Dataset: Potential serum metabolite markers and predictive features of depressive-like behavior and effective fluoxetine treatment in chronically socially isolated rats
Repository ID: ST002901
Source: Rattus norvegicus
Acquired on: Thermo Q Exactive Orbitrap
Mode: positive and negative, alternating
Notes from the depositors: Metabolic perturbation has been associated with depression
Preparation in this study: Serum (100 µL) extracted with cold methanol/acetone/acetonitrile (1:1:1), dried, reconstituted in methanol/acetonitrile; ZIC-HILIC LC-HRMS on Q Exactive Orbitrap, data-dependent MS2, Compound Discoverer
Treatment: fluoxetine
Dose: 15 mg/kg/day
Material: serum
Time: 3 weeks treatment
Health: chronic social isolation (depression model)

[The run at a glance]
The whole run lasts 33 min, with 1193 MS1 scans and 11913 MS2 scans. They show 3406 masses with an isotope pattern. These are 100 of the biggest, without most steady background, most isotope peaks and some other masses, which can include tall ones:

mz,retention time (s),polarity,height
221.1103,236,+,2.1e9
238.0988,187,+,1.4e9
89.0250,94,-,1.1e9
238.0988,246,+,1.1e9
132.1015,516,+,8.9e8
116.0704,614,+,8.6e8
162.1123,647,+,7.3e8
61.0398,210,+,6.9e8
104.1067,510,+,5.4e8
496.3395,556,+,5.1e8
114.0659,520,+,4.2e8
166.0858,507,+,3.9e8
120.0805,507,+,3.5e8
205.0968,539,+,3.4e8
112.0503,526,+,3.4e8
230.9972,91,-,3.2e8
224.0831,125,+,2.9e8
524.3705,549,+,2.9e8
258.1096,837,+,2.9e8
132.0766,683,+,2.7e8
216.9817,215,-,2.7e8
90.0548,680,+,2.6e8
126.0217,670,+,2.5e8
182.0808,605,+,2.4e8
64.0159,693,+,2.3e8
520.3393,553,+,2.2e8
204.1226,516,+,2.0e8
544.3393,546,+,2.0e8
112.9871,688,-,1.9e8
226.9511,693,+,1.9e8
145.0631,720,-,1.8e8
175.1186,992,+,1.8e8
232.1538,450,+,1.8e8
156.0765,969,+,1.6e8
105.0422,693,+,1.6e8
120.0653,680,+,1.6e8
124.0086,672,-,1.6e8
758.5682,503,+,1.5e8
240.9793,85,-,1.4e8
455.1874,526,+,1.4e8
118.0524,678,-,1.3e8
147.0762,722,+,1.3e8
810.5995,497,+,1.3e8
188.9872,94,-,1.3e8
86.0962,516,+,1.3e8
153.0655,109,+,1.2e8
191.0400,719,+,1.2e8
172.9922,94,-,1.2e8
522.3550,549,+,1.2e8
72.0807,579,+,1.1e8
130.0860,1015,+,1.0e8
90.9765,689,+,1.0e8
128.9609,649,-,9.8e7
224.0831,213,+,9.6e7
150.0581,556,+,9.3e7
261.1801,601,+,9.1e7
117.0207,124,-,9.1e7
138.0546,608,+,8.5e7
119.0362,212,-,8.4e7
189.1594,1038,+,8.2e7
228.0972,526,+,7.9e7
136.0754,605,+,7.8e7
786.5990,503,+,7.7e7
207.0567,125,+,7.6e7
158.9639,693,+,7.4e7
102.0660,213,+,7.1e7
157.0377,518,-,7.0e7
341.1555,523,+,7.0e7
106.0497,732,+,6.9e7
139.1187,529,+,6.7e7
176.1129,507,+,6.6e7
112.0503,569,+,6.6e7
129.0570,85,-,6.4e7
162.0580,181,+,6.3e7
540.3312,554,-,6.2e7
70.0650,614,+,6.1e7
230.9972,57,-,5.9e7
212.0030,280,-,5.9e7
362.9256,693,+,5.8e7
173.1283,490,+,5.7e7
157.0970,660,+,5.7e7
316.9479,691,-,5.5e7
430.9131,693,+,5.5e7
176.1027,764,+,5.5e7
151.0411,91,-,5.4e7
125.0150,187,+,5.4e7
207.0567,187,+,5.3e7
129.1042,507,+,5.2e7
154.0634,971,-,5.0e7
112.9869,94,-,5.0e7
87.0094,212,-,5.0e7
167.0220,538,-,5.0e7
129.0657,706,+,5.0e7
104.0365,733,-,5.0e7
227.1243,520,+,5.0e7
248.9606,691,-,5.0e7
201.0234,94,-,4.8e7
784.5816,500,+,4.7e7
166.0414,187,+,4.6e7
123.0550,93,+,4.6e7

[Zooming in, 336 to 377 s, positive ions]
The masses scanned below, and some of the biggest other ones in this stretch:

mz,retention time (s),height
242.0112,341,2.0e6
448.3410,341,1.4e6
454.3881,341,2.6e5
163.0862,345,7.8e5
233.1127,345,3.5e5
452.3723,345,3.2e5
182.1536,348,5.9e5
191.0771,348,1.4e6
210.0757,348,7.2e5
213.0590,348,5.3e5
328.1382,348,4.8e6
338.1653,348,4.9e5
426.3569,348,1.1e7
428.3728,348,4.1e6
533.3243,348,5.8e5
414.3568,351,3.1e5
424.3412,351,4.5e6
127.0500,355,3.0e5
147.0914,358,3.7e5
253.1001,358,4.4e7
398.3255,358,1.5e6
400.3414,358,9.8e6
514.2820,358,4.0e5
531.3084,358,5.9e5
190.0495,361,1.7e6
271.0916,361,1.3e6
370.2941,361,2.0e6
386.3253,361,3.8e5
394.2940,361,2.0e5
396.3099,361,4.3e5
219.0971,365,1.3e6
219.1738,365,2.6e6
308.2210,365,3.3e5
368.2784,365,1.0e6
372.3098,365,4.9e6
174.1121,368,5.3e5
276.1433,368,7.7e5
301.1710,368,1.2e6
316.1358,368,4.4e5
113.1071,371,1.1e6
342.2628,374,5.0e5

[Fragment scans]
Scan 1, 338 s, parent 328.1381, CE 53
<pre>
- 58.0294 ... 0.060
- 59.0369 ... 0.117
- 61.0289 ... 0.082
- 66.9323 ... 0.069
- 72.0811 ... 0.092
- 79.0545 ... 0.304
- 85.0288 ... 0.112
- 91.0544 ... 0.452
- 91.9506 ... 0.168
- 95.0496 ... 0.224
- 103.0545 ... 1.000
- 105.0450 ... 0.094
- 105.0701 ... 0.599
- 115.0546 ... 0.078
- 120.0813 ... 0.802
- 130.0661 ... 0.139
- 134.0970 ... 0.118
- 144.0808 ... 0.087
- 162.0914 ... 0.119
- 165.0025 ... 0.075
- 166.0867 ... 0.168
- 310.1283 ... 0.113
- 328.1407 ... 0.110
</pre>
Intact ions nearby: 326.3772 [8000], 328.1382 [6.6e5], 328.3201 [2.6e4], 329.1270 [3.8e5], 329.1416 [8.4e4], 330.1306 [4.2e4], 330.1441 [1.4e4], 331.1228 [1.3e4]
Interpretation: C15H22NO7+; most likely C15H21NO7 as [M+H]+. No structure assigned.
Structure candidates for C15H21NO7 [M+H]+, most likely first: O=CC(NC(Cc1ccccc1)C(=O)O)C(O)C(O)C(O)CO: 0.13 | O=C(O)C(Cc1ccccc1)NC1OC(CO)C(O)C(O)C1O (in silico): 0.05 | something else: 0.82
Peaks: 328.1407 = C15H22NO7+ (precursor) | 166.0867 = C9H12NO2+ | 165.0025 = C4H5O7+ | 162.0914 = C10H12NO+ | 144.0808 = C10H10N+ | 134.0970 = C9H12N+ | 130.0661 = C9H8N+ | 120.0813 = C8H10N+ | 115.0546 = C9H7+ | 105.0701 = C8H9+ | 103.0545 = C8H7+ | 95.0496 = C6H7O+ | 91.0544 = C7H7+ | 85.0288 = C4H5O2+ | 79.0545 = C6H7+ | 72.0811 = C4H10N+ | 61.0289 = C2H5O2+ | 58.0294 = C2H4NO+

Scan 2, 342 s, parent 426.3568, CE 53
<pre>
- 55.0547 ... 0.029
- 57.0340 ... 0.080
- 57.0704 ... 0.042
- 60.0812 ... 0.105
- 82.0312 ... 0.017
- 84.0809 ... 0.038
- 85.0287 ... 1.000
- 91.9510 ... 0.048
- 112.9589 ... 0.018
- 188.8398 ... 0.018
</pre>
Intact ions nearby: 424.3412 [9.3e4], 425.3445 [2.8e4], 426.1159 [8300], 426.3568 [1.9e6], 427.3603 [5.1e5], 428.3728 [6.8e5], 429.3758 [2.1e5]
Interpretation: C25H47NO4, seen as [M+H]+: CAR 18:1. Double-bond position and branching are not determined. Class: acylcarnitine.
Peaks: 85.0287 = C4H5O2+ | 60.0812 = C3H10N+ | 57.0704 = C4H9+ | 57.0340 = C3H5O+ | 55.0547 = C4H7+

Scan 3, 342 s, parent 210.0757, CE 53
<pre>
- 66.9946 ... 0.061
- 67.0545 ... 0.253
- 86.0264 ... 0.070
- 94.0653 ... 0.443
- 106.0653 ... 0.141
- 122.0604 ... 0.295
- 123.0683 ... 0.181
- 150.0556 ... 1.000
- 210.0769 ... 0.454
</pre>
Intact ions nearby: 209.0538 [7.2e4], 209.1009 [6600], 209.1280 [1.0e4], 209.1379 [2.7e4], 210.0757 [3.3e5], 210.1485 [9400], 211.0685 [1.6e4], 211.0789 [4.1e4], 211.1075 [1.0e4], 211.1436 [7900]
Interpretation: The ion is C10H12NO4+. Class: Pyridines and derivatives.
Peaks: 210.0769 = C10H12NO4+ (precursor) | 150.0556 = C8H8NO2+ loss of C2H4O2 | 123.0683 = C7H9NO+• | 122.0604 = C7H8NO+ loss of C3H4O3 | 106.0653 = C7H8N+ | 94.0653 = C6H8N+ | 67.0545 = C5H7+

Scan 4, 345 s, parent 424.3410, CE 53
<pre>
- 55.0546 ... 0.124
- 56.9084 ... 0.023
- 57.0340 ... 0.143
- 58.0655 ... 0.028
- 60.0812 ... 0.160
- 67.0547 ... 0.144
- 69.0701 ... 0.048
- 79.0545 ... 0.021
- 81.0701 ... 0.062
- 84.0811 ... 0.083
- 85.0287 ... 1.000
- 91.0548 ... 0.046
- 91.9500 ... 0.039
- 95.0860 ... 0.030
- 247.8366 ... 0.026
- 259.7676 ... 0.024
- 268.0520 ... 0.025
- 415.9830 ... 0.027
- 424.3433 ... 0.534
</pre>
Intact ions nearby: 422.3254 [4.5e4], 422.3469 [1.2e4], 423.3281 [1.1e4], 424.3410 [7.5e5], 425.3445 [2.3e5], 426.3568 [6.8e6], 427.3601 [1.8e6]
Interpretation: The ion is C25H46NO4+. Class: Fatty Acyls.
Peaks: 424.3433 = C25H46NO4+ (precursor) | 91.0548 = C7H7+ | 85.0287 = C4H5O2+ | 84.0811 = C5H10N+ | 81.0701 = C6H9+ | 69.0701 = C5H9+ | 67.0547 = C5H7+ | 60.0812 = C3H10N+ | 57.0340 = C3H5O+ | 55.0546 = C4H7+

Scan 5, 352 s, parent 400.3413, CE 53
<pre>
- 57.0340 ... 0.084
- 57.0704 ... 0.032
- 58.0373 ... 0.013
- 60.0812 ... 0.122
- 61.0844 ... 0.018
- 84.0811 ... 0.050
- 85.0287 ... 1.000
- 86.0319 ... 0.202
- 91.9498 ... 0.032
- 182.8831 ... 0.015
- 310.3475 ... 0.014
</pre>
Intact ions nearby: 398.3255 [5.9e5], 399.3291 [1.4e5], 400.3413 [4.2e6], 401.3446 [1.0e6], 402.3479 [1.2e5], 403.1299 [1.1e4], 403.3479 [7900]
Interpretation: The ion is C23H46NO4+. Class: Fatty Acyls.
Peaks: 85.0287 = C4H5O2+ | 84.0811 = C5H10N+ | 60.0812 = C3H10N+ | 57.0340 = C3H5O+

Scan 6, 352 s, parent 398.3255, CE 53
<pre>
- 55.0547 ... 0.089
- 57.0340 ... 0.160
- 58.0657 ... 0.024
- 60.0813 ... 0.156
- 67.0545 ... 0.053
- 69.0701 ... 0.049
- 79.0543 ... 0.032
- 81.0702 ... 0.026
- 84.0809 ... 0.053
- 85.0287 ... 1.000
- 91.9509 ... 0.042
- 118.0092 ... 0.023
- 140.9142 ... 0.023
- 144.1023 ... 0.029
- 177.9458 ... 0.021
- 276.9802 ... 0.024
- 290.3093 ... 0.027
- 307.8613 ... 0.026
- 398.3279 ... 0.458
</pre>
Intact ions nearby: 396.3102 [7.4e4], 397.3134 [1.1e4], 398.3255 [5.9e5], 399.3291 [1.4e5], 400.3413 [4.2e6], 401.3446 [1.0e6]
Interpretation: The ion is C23H44NO4+. Class: Fatty Acyls.
Peaks: 398.3279 = C23H44NO4+ (precursor) | 85.0287 = C4H5O2+ | 84.0809 = C5H10N+ | 69.0701 = C5H9+ | 67.0545 = C5H7+ | 60.0813 = C3H10N+ | 57.0340 = C3H5O+ | 55.0547 = C4H7+

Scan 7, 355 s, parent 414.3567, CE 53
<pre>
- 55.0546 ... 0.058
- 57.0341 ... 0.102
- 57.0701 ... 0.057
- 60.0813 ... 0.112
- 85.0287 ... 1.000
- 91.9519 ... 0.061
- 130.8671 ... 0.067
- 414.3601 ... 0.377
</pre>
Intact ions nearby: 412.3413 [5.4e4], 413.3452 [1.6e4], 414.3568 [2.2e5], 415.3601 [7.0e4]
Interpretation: The ion is C24H48NO4+. Class: Fatty Acyls.
Peaks: 414.3601 = C24H48NO4+ (precursor) | 85.0287 = C4H5O2+ | 60.0813 = C3H10N+ | 57.0701 = C4H9+ | 57.0341 = C3H5O+ | 55.0546 = C4H7+

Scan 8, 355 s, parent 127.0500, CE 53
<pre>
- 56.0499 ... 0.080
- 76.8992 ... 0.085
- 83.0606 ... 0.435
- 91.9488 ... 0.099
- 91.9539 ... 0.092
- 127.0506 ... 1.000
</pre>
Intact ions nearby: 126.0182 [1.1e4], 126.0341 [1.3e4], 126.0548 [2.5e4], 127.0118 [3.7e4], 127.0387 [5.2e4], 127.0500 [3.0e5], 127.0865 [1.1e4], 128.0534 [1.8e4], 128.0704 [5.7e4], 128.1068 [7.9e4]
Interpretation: The ion is C5H7N2O2+.
Peaks: 127.0506 = C5H7N2O2+ (precursor) | 83.0606 = C4H7N2+ loss of CO2 | 56.0499 = C3H6N+ loss of C2HNO2

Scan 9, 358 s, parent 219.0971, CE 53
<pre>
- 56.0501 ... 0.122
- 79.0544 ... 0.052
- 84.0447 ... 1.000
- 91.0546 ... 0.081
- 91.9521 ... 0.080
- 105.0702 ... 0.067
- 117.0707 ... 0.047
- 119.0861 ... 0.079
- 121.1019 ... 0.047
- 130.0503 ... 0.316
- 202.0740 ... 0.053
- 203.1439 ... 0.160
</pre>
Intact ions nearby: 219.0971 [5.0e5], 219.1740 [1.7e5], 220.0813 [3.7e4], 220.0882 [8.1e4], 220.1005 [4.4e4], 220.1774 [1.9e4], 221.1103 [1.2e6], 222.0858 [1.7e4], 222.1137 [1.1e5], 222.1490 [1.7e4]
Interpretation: C8H15N2O5+; most likely C8H14N2O5 as [M+H]+. No structure assigned. Class: Carboxylic acids and derivatives.
Peaks: 130.0503 = C5H8NO3+ loss of C3H7NO2 | 91.0546 = C7H7+ | 84.0447 = C4H6NO+ | 79.0544 = C6H7+ | 56.0501 = C3H6N+

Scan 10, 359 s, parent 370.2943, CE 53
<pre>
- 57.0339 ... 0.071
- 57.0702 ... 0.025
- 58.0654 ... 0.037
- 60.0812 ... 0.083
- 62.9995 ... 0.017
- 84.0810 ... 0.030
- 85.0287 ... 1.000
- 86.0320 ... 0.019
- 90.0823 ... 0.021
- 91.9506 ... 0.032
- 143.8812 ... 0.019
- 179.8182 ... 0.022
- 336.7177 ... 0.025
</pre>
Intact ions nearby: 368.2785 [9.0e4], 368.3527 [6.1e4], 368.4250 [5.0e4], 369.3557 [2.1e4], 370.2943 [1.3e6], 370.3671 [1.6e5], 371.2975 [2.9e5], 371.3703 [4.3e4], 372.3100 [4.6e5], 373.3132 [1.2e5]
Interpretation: The ion is C21H40NO4+. Class: Fatty Acyls.
Peaks: 85.0287 = C4H5O2+ | 60.0812 = C3H10N+ | 57.0339 = C3H5O+

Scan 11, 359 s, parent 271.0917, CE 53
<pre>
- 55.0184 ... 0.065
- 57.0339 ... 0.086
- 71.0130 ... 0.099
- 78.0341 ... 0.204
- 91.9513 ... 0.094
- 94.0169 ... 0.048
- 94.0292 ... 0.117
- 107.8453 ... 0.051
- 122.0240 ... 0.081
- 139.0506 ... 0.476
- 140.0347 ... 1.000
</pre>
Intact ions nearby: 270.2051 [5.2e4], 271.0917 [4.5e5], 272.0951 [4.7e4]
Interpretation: C11H15N2O6+; most likely C11H14N2O6 as [M+H]+. No structure assigned.
Structure candidates for C11H14N2O6 [M+H]+, most likely first: 1 Beta-ribofuranosylpyridin-4-one 3-carboxamide, NC(=O)c1cn(C2OC(CO)C(O)C2O)ccc1=O: 0.13 | NC(=O)c1cccn(C2OC(CO)C(O)C2O)c1=O: 0.06 | something else: 0.81
Peaks: 140.0347 = C6H6NO3+ | 139.0506 = C6H7N2O2+ | 122.0240 = C6H4NO2+ | 94.0292 = C5H4NO+ | 78.0341 = C5H4N+ | 71.0130 = C3H3O2+ | 57.0339 = C3H5O+ | 55.0184 = C3H3O+

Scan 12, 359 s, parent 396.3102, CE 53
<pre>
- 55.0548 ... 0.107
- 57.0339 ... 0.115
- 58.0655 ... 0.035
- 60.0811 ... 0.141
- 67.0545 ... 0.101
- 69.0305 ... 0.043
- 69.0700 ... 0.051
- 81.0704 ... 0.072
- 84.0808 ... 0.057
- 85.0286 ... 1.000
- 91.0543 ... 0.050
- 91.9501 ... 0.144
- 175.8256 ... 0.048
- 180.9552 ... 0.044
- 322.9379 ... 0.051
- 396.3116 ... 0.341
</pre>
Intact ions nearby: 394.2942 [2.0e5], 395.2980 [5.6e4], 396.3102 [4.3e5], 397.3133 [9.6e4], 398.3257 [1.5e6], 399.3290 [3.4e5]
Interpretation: The ion is C23H42NO4+. Class: Fatty Acyls.
Peaks: 396.3116 = C23H42NO4+ (precursor) | 91.0543 = C7H7+ | 85.0286 = C4H5O2+ | 84.0808 = C5H10N+ | 81.0704 = C6H9+ | 69.0700 = C5H9+ | 67.0545 = C5H7+ | 60.0811 = C3H10N+ | 57.0339 = C3H5O+ | 55.0548 = C4H7+

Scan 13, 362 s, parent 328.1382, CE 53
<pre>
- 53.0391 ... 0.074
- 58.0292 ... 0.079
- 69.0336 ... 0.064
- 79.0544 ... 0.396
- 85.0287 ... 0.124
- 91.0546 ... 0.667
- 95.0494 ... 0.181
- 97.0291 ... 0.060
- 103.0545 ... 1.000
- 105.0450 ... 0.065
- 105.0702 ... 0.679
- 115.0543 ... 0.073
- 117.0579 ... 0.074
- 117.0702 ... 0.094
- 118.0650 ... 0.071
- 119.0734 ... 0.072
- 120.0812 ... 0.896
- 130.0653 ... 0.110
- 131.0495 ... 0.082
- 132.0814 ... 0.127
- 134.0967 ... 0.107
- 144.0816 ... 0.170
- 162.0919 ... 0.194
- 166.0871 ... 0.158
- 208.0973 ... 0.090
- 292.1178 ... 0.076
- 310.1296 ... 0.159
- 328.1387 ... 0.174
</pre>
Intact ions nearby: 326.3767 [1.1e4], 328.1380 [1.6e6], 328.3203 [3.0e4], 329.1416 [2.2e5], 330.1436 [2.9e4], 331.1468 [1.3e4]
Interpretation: C15H22NO7+; most likely C15H21NO7 as [M+H]+. No structure assigned.
Structure candidates for C15H21NO7 [M+H]+, most likely first: O=CC(NC(Cc1ccccc1)C(=O)O)C(O)C(O)C(O)CO: 0.13 | O=C(O)C(Cc1ccccc1)NC1OC(CO)C(O)C(O)C1O (in silico): 0.05 | something else: 0.82
Peaks: 328.1387 = C15H22NO7+ (precursor) | 310.1296 = C15H20NO6+ loss of H2O | 208.0973 = C11H14NO3+ | 166.0871 = C9H12NO2+ | 162.0919 = C10H12NO+ | 144.0816 = C10H10N+ | 134.0967 = C9H12N+ | 132.0814 = C9H10N+ | 131.0495 = C9H7O+ | 130.0653 = C9H8N+ | 120.0812 = C8H10N+ | 118.0650 = C8H8N+ | 117.0702 = C9H9+ | 115.0543 = C9H7+ | 105.0702 = C8H9+ | 103.0545 = C8H7+ | 97.0291 = C5H5O2+ | 95.0494 = C6H7O+ | 91.0546 = C7H7+ | 85.0287 = C4H5O2+ | 79.0544 = C6H7+ | 69.0336 = C4H5O+ | 58.0292 = C2H4NO+ | 53.0391 = C4H5+

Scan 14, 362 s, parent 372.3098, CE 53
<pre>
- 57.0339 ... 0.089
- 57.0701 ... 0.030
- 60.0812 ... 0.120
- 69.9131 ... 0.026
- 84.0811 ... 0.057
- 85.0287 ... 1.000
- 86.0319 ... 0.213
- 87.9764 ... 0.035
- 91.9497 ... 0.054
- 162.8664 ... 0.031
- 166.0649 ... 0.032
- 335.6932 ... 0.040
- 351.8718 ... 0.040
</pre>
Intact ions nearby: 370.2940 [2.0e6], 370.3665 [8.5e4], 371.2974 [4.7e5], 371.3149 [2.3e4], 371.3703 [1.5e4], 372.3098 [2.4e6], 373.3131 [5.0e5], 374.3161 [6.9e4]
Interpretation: The ion is C21H42NO4+. Class: Fatty Acyls.
Peaks: 85.0287 = C4H5O2+ | 84.0811 = C5H10N+ | 60.0812 = C3H10N+ | 57.0339 = C3H5O+

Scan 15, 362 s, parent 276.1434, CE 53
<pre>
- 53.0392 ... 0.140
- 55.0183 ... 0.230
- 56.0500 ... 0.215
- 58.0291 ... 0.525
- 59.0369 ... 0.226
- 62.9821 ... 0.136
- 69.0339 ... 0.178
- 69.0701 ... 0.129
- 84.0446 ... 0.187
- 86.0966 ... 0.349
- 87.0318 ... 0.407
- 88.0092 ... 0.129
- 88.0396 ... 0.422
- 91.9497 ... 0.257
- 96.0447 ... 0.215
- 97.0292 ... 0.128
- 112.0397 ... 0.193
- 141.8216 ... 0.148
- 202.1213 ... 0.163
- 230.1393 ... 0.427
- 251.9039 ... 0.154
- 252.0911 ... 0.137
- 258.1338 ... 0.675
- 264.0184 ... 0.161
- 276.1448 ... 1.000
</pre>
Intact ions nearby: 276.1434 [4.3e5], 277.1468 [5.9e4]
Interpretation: The ion is C12H22NO6+.
Structure candidates for C12H23NO7 [M+H-H2O]+, most likely first: CC(C)CC(NC(C=O)C(O)C(O)C(O)CO)C(=O)O: 0.13 | something else: 0.87
Peaks: 276.1448 = C12H22NO6+ (precursor) | 258.1338 = C12H20NO5+ loss of H2O | 230.1393 = C11H20NO4+ loss of CH2O2 | 112.0397 = C5H6NO2+ | 97.0292 = C5H5O2+ | 96.0447 = C5H6NO+ | 88.0396 = C3H6NO2+ | 86.0966 = C5H12N+ | 84.0446 = C4H6NO+ | 69.0701 = C5H9+ | 69.0339 = C4H5O+ | 58.0291 = C2H4NO+ | 56.0500 = C3H6N+ | 55.0183 = C3H3O+ | 53.0392 = C4H5+

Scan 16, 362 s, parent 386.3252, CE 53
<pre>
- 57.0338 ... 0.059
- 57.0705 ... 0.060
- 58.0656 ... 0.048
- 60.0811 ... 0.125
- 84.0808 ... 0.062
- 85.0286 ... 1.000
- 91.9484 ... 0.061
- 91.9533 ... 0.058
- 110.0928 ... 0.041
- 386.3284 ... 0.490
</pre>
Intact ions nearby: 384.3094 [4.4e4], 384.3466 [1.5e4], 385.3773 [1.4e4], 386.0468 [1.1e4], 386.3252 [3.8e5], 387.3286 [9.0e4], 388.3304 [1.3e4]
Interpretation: The ion is C22H44NO4+. Class: Fatty Acyls.
Peaks: 386.3284 = C22H44NO4+ (precursor) | 85.0286 = C4H5O2+ | 84.0808 = C5H10N+ | 60.0811 = C3H10N+ | 58.0656 = C3H8N+ | 57.0705 = C4H9+ | 57.0338 = C3H5O+

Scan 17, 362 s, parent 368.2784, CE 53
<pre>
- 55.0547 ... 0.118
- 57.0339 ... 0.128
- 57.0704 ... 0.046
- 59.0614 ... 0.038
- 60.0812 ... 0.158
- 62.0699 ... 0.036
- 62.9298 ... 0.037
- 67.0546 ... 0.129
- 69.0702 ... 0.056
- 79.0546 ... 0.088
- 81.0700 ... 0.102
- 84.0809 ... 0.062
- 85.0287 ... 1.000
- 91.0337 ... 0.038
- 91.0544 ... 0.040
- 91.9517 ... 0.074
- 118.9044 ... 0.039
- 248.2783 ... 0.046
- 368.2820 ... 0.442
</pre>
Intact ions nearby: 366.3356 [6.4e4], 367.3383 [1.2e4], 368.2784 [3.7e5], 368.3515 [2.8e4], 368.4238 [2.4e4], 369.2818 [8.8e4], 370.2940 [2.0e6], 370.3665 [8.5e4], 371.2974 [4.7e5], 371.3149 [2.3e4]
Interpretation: The ion is C21H38NO4+. Class: Fatty Acyls.
Peaks: 368.2820 = C21H38NO4+ (precursor) | 91.0544 = C7H7+ | 85.0287 = C4H5O2+ | 84.0809 = C5H10N+ | 81.0700 = C6H9+ | 79.0546 = C6H7+ | 69.0702 = C5H9+ | 67.0546 = C5H7+ | 60.0812 = C3H10N+ | 57.0704 = C4H9+ | 57.0339 = C3H5O+ | 55.0547 = C4H7+

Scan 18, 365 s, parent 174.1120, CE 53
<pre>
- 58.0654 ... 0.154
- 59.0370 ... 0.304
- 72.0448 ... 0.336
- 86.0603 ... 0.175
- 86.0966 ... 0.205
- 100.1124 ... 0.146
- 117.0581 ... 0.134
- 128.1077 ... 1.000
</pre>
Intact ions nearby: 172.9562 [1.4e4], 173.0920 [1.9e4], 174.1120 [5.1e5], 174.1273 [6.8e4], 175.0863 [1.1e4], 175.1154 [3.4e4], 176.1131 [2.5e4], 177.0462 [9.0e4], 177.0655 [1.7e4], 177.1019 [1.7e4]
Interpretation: C8H16NO3+; most likely C8H15NO3 as [M+H]+. No structure assigned. Class: Carboxylic acids and derivatives.
Structure candidates for C8H15NO3 [M+H]+, most likely first: N-acetyl-l-leucine, CC(=O)NC(CC(C)C)C(=O)O: 0.37 | N-Acetyl-allo-isoleucine, CCC(C)C(NC(C)=O)C(=O)O: 0.04 | 3-methyl-2-(2-oxopropylamino)butanoic acid, CC(=O)CNC(C(=O)O)C(C)C: 0.03 | something else: 0.56
Peaks: 128.1077 = C7H14NO+ loss of CH2O2 | 100.1124 = C6H14N+ loss of C2H2O3 | 86.0966 = C5H12N+ loss of C3H4O3 | 86.0603 = C4H8NO+ loss of C4H8O2 | 72.0448 = C3H6NO+ | 58.0654 = C3H8N+

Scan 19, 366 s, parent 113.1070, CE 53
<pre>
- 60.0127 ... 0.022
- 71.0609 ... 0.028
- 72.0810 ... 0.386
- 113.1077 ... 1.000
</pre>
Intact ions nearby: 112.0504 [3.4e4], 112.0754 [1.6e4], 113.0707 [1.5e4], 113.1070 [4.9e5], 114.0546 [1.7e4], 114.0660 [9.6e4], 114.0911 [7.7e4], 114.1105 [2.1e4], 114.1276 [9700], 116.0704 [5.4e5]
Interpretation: The ion is C6H13N2+.
Peaks: 113.1077 = C6H13N2+ (precursor) | 72.0810 = C4H10N+ loss of C2H3N | 71.0609 = C3H7N2+ loss of C3H6

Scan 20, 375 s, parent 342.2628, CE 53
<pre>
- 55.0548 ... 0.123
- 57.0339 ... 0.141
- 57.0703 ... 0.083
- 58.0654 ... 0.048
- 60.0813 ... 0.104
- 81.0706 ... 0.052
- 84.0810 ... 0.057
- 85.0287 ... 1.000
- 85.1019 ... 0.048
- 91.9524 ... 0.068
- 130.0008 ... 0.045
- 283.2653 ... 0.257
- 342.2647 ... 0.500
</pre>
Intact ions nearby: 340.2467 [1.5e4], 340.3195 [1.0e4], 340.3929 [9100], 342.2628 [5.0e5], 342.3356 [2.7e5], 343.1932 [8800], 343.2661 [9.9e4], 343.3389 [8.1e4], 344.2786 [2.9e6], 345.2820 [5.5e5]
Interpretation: The ion is C19H36NO4+. Class: Fatty Acyls.
Peaks: 342.2647 = C19H36NO4+ (precursor) | 85.1019 = C6H13+ | 85.0287 = C4H5O2+ | 84.0810 = C5H10N+ | 81.0706 = C6H9+ | 60.0813 = C3H10N+ | 58.0654 = C3H8N+ | 57.0703 = C4H9+ | 57.0339 = C3H5O+ | 55.0548 = C4H7+

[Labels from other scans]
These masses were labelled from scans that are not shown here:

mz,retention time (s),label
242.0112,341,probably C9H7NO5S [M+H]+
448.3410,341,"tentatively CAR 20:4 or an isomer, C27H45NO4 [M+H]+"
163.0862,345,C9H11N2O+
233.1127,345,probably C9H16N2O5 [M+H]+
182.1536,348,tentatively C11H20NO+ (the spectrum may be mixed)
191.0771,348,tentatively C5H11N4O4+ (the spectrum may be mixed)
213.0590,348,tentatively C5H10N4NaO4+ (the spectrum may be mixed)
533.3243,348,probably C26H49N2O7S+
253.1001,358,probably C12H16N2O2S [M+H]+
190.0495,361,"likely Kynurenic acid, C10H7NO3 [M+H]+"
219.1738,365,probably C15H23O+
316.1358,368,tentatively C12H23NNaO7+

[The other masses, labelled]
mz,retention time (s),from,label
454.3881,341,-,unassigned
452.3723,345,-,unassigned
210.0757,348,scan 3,C10H12NO4+
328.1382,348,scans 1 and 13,probably C15H21NO7 [M+H]+
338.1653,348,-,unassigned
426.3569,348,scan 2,"putatively CAR 18:1, C25H47NO4 [M+H]+"
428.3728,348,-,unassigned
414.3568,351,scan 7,C24H48NO4+
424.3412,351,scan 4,C25H46NO4+
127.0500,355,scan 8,C5H7N2O2+
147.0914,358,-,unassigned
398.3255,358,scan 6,C23H44NO4+
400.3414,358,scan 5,C23H46NO4+
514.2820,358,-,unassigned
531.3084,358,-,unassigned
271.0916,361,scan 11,probably C11H14N2O6 [M+H]+
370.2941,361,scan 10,C21H40NO4+
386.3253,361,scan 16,C22H44NO4+
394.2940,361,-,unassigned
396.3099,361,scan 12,C23H42NO4+
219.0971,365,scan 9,probably C8H14N2O5 [M+H]+
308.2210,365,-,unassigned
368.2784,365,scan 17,C21H38NO4+
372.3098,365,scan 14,C21H42NO4+
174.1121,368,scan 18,probably C8H15NO3 [M+H]+
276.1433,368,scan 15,C12H22NO6+
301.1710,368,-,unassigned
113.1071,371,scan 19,C6H13N2+
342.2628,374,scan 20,C19H36NO4+